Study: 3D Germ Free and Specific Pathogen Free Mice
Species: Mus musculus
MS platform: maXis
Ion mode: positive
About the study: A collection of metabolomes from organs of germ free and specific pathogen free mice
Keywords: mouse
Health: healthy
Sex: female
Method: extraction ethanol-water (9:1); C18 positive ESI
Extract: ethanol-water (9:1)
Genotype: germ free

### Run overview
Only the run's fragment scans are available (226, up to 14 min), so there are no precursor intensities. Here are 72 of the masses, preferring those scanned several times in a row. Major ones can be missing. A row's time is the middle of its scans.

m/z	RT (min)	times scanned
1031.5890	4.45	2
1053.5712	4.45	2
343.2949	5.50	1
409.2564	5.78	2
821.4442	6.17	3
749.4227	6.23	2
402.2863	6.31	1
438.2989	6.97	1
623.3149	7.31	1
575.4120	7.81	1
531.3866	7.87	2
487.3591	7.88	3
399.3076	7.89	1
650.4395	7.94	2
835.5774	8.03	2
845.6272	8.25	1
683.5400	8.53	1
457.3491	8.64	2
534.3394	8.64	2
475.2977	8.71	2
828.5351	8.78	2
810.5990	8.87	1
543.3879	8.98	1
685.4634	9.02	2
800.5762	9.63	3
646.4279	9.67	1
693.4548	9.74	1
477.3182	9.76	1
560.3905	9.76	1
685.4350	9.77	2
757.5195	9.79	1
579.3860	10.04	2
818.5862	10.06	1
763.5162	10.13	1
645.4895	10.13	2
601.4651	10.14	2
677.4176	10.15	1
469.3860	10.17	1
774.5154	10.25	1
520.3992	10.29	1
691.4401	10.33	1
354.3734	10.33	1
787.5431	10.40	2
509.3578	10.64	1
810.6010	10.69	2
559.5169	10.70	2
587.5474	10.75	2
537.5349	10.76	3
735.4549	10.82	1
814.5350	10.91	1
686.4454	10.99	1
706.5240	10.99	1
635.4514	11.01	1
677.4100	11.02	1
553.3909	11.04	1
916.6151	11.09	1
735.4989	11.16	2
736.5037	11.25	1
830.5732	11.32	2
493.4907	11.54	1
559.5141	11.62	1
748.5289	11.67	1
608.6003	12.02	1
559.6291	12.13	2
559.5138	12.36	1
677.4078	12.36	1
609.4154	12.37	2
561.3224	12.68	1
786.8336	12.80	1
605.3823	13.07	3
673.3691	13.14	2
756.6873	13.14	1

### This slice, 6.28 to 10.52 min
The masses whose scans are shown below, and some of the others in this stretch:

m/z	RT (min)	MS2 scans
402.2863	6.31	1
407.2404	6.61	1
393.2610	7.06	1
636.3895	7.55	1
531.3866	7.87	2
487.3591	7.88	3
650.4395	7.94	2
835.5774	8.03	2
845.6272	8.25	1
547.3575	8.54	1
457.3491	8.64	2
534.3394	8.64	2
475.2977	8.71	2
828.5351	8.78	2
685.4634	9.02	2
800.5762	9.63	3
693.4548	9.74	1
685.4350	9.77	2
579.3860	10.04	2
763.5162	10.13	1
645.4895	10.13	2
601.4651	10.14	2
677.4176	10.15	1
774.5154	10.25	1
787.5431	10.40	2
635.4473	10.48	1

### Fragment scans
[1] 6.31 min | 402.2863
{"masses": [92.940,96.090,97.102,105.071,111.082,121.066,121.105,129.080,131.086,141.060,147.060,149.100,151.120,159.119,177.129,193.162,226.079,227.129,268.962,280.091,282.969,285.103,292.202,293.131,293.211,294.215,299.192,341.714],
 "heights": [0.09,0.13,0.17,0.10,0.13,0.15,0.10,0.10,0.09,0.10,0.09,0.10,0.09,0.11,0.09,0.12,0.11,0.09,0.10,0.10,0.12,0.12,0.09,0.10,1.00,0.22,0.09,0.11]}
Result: Low-mass fragments fit 131.086 C10H11+, 97.102 C7H13+. No confident formula. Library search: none.

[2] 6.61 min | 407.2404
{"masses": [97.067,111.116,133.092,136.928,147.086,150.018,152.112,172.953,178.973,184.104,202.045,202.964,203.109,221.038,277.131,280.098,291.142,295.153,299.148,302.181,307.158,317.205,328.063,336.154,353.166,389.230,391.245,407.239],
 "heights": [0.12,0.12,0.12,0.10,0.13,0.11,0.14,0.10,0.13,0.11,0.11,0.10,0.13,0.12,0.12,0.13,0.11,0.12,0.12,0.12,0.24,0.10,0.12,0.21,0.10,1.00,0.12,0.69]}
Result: Best ion formula, uncertain: C21H36NaO6+.

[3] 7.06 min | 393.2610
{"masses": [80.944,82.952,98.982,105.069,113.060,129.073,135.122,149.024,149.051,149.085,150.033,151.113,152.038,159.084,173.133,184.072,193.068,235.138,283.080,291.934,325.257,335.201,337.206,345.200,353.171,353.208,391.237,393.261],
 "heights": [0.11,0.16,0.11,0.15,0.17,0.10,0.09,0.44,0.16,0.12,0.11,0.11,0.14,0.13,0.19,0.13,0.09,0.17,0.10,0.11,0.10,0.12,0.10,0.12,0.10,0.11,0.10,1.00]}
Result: Low-mass fragments fit 173.133 C13H17+, 113.060 C6H9O2+, 105.069 C8H9+. No confident formula. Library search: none.

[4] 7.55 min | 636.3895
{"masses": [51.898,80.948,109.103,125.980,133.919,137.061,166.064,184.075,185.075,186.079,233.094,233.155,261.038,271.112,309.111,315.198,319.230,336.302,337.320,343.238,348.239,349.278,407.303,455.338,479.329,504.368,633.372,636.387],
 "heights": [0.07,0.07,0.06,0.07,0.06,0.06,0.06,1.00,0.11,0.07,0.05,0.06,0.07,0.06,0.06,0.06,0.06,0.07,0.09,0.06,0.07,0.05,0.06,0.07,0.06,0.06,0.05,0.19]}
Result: Best ion formula, uncertain: C31H59NO10P+.
Peaks: 233.094: C10H18O4P+ | 233.155: C15H21O2+ | 271.112: C20H15O+ | 343.238: C19H36O3P+ | 348.239: C17H34NO6+ | 455.338: C26H47O6+ | 479.329: C28H48O4P+ | 504.368: C30H50NO5+ | 636.387: precursor

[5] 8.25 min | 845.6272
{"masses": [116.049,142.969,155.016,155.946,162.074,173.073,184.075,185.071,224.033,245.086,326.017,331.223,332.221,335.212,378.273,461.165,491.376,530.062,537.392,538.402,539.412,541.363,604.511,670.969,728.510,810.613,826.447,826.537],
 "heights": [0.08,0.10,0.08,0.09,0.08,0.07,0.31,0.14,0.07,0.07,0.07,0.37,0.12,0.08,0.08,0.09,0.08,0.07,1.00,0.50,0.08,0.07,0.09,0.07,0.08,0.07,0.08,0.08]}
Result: Low-mass fragments fit 116.049 C8H6N+. No confident formula. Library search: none.

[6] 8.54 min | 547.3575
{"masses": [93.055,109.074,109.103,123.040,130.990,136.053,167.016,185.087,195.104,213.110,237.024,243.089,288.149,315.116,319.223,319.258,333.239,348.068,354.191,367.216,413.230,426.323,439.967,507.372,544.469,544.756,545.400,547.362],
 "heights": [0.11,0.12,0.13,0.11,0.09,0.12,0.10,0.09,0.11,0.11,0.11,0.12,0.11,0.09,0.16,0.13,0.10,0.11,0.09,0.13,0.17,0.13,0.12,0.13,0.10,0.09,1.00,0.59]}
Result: Low-mass fragments fit 93.055 C3H9O3+. No confident formula. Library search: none.

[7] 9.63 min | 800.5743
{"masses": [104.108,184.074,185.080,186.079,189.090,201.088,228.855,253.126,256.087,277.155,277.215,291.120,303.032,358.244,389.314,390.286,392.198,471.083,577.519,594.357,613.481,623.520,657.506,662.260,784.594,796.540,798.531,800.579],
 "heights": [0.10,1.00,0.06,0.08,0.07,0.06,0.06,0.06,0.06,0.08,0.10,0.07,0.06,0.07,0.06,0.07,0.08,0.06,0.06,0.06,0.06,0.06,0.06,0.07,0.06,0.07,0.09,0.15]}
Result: Tentatively the lipid PC 36:3;O (C44H82NO9P, [M+H]+). A better scan would help confirm this. Estimated probability 0.65.
Peaks: 104.108: C5H14NO+ | 184.074: C5H15NO4P+ | 189.090: C12H13O2+ | 201.088: C6H18O5P+ | 277.155: C13H26O4P+ | 277.215: C18H29O2+ | 291.120: C9H24O8P+ | 390.286: C20H40NO6+ | 392.198: C21H31NO4P+ | 577.519: C37H69O4+ | 613.481: C32H70O8P+ | 800.579: precursor

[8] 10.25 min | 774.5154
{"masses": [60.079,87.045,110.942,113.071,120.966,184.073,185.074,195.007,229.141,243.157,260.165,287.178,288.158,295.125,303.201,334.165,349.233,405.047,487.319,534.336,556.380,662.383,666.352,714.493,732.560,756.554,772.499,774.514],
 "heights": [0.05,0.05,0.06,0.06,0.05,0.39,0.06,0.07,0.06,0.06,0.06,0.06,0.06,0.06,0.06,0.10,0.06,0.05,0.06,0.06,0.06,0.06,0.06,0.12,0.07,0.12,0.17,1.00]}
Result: Neutral losses: C2H4O2 to 714.493. Low-mass fragments fit 113.071 C5H9N2O+. No confident formula. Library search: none.

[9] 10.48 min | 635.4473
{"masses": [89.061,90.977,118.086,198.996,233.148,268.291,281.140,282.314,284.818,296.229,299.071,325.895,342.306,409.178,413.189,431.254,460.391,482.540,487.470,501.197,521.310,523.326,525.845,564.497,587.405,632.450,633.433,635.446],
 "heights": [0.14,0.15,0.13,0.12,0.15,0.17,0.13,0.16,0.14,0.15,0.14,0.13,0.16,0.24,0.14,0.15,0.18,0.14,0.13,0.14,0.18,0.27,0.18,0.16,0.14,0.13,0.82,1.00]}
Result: Low-mass fragments fit 118.086 C5H12NO2+, 89.061 C4H9O2+. Commonly read as 89.061 (polyethylene glycol unit), though other structures fit. No confident formula. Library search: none.

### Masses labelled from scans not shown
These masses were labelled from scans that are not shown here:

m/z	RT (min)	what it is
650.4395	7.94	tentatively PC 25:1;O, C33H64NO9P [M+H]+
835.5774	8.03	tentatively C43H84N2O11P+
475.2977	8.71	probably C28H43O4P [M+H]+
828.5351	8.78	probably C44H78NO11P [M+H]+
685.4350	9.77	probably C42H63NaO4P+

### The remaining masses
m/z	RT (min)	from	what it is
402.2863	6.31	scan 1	unknown
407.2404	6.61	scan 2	tentatively C21H36NaO6+
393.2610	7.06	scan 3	unknown
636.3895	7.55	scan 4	tentatively C31H59NO10P+
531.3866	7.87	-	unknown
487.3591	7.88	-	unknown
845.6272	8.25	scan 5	unknown
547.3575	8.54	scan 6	unknown
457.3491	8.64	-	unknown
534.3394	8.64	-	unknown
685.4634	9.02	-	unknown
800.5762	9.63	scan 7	tentatively PC 36:3;O, C44H82NO9P [M+H]+
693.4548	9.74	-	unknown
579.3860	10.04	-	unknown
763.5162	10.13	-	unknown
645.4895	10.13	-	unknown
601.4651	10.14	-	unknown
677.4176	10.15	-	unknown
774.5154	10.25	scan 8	unknown
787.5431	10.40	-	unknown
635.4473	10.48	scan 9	unknown